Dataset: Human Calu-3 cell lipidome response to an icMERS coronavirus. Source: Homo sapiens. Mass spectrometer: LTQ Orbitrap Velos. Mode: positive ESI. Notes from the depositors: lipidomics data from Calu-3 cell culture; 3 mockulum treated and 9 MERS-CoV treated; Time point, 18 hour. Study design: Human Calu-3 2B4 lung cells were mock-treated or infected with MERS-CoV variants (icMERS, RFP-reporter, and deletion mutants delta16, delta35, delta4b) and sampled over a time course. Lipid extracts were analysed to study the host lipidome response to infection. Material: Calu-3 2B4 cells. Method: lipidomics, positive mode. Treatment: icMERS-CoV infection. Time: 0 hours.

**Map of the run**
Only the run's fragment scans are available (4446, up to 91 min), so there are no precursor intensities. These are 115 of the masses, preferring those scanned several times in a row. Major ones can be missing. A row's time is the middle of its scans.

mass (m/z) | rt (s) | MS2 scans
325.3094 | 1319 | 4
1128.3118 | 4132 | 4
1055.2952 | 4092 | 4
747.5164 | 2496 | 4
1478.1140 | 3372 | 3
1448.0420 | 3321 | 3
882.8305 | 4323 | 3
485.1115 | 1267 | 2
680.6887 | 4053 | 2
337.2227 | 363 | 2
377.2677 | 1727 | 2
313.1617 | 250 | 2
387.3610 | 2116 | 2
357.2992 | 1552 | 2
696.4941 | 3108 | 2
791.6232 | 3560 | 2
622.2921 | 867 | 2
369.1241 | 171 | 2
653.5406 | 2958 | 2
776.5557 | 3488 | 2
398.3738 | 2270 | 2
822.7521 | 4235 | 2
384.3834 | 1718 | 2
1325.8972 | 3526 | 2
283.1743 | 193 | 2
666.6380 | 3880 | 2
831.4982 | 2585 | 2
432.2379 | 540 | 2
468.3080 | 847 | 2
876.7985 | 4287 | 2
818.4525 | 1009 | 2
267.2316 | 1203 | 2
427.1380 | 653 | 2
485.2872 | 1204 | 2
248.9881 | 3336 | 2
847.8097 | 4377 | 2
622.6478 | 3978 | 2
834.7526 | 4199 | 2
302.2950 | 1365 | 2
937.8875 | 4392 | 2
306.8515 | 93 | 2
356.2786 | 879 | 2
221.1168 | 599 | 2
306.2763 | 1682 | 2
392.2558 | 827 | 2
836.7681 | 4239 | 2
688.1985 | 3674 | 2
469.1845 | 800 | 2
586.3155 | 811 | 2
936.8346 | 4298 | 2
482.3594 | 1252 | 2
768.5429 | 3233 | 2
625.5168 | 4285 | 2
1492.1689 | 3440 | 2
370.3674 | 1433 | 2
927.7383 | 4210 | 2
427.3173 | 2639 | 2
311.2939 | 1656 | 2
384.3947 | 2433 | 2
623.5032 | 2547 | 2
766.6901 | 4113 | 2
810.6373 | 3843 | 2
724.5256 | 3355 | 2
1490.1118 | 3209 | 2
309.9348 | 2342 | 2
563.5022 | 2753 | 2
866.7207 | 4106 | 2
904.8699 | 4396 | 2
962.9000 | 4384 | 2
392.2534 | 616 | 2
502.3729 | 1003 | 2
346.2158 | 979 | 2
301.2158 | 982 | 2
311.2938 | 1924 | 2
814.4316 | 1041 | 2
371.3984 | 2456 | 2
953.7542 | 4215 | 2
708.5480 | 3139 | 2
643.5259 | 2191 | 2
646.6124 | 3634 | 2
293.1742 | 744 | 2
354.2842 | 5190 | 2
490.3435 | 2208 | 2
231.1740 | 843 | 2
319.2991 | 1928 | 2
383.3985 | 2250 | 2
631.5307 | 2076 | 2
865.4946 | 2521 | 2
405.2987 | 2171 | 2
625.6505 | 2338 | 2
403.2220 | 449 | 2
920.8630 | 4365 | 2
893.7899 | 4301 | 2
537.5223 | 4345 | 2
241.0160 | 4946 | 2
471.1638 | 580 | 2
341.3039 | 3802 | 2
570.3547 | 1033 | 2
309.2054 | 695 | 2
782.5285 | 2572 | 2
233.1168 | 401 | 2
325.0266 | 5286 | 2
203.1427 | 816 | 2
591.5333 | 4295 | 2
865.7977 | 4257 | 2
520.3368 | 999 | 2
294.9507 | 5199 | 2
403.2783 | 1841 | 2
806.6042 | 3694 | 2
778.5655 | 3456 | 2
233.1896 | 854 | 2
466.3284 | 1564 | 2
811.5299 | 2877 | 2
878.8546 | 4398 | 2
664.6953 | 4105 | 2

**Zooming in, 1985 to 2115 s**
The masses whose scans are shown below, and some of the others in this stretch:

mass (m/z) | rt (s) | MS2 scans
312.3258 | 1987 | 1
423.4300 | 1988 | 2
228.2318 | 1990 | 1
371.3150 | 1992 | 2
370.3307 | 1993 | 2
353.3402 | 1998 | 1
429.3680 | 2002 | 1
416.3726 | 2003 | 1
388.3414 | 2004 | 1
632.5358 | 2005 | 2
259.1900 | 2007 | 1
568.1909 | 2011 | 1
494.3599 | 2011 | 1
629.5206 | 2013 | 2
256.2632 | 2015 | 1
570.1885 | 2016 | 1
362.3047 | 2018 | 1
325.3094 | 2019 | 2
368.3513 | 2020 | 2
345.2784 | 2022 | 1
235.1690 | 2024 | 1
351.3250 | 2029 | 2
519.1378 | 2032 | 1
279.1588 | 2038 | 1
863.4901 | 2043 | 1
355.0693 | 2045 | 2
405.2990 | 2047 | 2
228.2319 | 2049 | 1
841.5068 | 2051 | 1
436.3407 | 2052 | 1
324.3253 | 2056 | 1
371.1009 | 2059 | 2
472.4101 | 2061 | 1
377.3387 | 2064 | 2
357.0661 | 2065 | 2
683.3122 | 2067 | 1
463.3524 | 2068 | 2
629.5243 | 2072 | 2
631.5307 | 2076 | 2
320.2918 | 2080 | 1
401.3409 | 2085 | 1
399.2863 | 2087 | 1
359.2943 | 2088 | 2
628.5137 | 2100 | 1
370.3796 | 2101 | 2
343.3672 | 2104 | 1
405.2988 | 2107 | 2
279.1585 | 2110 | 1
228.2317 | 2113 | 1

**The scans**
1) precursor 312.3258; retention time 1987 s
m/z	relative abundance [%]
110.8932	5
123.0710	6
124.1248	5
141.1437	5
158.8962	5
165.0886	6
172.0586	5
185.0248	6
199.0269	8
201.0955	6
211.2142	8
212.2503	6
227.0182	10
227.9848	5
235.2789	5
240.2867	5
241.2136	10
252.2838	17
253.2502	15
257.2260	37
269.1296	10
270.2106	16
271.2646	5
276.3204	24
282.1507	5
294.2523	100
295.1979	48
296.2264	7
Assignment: Ion formula probably C20H42NO+. This scan alone may not settle the call.

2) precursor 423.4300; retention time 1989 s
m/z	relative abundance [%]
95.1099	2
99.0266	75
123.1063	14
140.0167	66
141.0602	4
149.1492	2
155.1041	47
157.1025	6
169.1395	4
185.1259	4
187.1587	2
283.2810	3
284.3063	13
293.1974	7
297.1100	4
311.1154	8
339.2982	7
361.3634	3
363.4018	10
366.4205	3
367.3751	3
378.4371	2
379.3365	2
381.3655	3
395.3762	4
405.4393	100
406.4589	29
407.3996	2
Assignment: Ion formula probably C27H55N2O+. This scan alone may not settle the call. Much of the strong signal is not assigned to this ion.

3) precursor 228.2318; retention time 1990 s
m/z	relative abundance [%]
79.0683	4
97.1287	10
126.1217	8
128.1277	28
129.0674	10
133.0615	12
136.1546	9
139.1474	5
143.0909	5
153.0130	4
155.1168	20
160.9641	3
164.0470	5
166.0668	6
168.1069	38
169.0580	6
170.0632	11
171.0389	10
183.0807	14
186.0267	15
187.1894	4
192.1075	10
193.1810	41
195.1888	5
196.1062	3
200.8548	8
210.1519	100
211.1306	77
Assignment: Ion formula probably C14H30NO+. This scan alone may not settle the call.

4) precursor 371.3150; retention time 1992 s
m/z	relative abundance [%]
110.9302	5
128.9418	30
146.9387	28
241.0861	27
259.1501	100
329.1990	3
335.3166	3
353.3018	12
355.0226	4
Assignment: Ion formula C22H43O4+; adduct and structure open. This scan alone may not settle the call. Much of the strong signal is not assigned to this ion.

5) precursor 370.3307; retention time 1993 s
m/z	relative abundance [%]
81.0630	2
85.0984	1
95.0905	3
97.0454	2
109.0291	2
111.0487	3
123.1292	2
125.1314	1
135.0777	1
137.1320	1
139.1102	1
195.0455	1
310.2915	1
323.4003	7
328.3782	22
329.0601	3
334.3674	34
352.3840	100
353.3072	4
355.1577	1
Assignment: Ion formula probably C22H44NO3+. Much of the strong signal is not assigned to this ion.

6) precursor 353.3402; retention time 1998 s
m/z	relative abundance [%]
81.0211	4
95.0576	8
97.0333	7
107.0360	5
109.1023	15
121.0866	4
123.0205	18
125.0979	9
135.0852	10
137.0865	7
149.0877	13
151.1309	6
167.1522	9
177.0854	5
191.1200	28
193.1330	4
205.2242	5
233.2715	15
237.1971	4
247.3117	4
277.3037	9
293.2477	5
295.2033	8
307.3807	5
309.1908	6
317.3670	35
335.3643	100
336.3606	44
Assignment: Ion formula C23H45O2+; adduct and structure open. This scan alone may not settle the call. Much of the strong signal is not assigned to this ion.

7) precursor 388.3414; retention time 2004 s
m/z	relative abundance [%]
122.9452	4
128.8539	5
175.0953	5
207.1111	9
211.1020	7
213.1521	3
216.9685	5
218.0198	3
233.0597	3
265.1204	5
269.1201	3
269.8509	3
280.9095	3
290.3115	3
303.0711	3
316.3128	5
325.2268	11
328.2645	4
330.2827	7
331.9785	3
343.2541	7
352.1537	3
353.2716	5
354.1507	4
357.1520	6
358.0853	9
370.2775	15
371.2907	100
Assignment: Ion formula probably C22H46NO4+. This scan alone may not settle the call. Much of the strong signal is not assigned to this ion.

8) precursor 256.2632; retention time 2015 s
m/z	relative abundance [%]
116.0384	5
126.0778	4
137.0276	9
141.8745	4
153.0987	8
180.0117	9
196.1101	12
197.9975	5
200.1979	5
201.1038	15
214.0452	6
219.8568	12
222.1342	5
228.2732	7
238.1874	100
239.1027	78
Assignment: Ion formula probably C16H34NO+. Possibly formed in the source.

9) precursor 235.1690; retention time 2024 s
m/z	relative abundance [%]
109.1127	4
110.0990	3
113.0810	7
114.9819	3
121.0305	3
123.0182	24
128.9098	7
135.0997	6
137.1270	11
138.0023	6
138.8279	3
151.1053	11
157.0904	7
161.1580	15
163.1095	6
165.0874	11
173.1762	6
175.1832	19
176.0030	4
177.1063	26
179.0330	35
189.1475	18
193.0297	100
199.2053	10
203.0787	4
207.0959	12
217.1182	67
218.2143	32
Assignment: Ion formula probably C15H23O2+. This scan alone may not settle the call. Much of the strong signal is not assigned to this ion.

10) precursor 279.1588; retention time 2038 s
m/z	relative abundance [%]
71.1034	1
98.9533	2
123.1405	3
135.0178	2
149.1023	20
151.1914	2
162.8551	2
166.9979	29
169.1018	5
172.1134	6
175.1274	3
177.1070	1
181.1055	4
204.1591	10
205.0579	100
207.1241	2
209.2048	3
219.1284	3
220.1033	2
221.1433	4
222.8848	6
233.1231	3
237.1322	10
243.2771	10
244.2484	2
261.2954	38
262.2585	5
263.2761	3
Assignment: Ion formula C16H23O4+; adduct and structure open. This scan alone may not settle the call. Much of the strong signal is not assigned to this ion.

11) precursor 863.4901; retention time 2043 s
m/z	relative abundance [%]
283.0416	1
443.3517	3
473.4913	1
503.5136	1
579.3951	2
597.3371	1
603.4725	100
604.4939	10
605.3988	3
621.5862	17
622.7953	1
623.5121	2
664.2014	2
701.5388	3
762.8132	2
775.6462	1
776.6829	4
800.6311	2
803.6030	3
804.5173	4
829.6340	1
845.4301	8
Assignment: Ion formula probably C48H72NaO12+.
Peak formulas, by exact mass: m/z 603.4725 C39H64NaO3+

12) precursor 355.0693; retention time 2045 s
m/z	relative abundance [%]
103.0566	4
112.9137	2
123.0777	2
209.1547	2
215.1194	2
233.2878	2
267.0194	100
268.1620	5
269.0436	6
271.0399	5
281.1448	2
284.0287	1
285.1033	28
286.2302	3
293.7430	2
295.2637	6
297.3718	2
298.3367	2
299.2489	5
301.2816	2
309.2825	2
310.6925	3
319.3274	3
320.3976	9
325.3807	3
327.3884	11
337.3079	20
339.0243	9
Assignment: Likely siloxane background ion. This scan alone may not settle the call.

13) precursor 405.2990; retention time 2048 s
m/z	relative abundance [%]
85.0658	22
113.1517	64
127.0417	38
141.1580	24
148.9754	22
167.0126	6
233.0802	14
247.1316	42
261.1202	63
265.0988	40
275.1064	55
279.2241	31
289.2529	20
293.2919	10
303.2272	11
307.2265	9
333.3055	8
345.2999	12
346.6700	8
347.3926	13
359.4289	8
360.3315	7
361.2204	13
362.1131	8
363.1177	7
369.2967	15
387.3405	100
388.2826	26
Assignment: Ion formula probably C25H41O4+. Much of the strong signal is not assigned to this ion.

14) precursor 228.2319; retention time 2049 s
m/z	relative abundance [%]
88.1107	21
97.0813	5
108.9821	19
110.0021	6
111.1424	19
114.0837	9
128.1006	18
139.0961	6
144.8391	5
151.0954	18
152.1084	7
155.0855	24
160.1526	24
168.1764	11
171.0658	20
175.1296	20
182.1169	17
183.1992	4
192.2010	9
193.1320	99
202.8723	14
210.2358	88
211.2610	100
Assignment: Ion formula probably C14H30NO+. This scan alone may not settle the call.

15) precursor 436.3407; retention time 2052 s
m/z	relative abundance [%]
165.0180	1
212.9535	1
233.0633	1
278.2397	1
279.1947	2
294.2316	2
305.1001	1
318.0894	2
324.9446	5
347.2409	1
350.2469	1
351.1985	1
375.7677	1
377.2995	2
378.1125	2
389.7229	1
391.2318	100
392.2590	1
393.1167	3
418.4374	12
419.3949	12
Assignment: Ion formula probably C26H46NO4+. This scan alone may not settle the call. Much of the strong signal is not assigned to this ion.

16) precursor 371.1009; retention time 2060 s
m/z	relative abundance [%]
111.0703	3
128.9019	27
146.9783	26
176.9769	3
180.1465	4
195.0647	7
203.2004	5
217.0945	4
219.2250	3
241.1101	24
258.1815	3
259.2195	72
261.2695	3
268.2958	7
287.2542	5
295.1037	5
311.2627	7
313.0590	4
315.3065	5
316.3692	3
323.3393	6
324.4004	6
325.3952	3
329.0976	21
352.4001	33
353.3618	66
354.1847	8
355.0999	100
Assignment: Likely siloxane background ion. This scan alone may not settle the call.

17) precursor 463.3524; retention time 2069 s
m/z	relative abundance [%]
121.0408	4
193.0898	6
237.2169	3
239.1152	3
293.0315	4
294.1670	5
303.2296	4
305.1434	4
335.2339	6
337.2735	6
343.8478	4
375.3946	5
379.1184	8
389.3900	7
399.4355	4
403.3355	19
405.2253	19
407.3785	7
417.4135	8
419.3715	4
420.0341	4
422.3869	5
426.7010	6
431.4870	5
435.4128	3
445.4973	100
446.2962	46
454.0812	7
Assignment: Ion formula probably C27H47N2O4+. This scan alone may not settle the call.

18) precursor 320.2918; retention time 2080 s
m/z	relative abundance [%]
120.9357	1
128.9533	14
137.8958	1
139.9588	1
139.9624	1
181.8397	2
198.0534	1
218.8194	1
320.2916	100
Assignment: Ion formula probably C19H39NNaO+. Another ion of the same compound would help confirm this.

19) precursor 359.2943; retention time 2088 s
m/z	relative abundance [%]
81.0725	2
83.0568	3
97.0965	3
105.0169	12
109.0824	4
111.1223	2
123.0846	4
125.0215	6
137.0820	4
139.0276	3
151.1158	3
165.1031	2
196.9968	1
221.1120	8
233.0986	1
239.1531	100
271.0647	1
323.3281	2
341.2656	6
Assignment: Ion formula C24H39O2+; adduct and structure open. This scan alone may not settle the call. Much of the strong signal is not assigned to this ion.

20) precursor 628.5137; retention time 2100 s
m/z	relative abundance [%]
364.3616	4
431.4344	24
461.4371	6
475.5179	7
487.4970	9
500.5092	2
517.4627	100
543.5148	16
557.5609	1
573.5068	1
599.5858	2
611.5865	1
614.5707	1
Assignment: Likely inorganic or metal-containing ion. This scan alone may not settle the call.

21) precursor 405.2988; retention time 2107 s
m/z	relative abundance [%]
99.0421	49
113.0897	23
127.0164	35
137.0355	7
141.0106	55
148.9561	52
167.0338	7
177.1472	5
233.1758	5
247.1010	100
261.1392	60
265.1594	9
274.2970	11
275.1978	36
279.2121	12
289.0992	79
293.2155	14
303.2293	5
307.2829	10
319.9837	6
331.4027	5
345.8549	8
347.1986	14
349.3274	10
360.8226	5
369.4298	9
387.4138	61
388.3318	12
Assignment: Ion formula probably C25H41O4+. This scan alone may not settle the call. Much of the strong signal is not assigned to this ion.

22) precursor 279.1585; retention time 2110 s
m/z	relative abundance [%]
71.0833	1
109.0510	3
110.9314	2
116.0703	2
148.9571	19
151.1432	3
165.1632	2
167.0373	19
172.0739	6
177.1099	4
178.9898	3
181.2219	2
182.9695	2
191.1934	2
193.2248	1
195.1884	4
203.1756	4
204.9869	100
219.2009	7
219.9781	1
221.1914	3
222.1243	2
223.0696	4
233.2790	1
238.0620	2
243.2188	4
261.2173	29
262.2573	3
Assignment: Ion formula C16H23O4+; adduct and structure open. This scan alone may not settle the call. Much of the strong signal is not assigned to this ion.

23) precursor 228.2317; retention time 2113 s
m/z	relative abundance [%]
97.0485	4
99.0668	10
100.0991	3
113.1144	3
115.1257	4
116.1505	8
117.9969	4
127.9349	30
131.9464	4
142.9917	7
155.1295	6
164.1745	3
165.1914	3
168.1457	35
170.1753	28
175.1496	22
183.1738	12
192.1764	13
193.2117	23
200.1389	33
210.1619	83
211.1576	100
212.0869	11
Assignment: Ion formula probably C14H30NO+. This scan alone may not settle the call.

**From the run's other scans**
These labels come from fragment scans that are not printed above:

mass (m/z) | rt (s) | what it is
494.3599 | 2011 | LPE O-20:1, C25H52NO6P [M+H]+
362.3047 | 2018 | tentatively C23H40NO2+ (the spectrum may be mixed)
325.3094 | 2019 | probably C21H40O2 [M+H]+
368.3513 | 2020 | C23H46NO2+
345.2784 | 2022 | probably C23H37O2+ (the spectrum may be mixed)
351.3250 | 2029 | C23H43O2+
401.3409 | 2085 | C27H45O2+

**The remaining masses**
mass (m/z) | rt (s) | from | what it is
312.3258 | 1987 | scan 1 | tentatively C20H42NO+
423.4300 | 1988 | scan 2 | tentatively C27H55N2O+ (the spectrum may be mixed)
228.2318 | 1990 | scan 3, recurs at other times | tentatively C14H30NO+ (perhaps background, or a peak's tail)
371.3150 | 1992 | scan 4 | probably C22H43O4+ (the spectrum may be mixed)
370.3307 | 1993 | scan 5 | tentatively C22H44NO3+ (the spectrum may be mixed)
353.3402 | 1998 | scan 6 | probably C23H45O2+ (the spectrum may be mixed)
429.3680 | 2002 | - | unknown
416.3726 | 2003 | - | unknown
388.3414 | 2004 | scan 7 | tentatively C22H46NO4+ (the spectrum may be mixed)
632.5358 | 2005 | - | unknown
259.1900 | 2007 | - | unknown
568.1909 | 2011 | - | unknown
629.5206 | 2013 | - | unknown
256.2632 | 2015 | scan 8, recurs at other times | tentatively C16H34NO+ (perhaps background, or a peak's tail)
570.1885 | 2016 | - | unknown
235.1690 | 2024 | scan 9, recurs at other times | tentatively C15H23O2+ (the spectrum may be mixed) (perhaps background, or a peak's tail)
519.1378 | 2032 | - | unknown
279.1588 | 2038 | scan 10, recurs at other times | probably C16H23O4+ (the spectrum may be mixed) (perhaps background, or a peak's tail)
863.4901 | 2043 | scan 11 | tentatively C48H72NaO12+
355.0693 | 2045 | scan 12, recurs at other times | probably a siloxane background ion (perhaps background, or a peak's tail)
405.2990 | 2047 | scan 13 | tentatively C25H41O4+ (the spectrum may be mixed)
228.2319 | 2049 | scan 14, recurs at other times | tentatively C14H30NO+ (perhaps background, or a peak's tail)
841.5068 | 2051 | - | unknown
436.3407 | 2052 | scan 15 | tentatively C26H46NO4+ (the spectrum may be mixed)
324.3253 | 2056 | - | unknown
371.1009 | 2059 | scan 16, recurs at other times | probably a siloxane background ion (perhaps background, or a peak's tail)
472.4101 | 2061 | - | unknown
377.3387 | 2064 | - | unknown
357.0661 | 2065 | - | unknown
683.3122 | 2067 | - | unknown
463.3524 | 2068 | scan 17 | tentatively C27H47N2O4+
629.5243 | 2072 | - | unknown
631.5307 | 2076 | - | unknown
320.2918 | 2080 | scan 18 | tentatively C19H39NNaO+
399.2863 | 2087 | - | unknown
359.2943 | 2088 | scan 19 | probably C24H39O2+ (the spectrum may be mixed)
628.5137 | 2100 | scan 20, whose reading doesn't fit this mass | unknown
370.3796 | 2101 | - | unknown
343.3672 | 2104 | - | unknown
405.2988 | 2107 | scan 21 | tentatively C25H41O4+ (the spectrum may be mixed)
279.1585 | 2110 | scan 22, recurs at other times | probably C16H23O4+ (the spectrum may be mixed) (perhaps background, or a peak's tail)
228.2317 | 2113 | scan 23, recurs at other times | tentatively C14H30NO+ (perhaps background, or a peak's tail)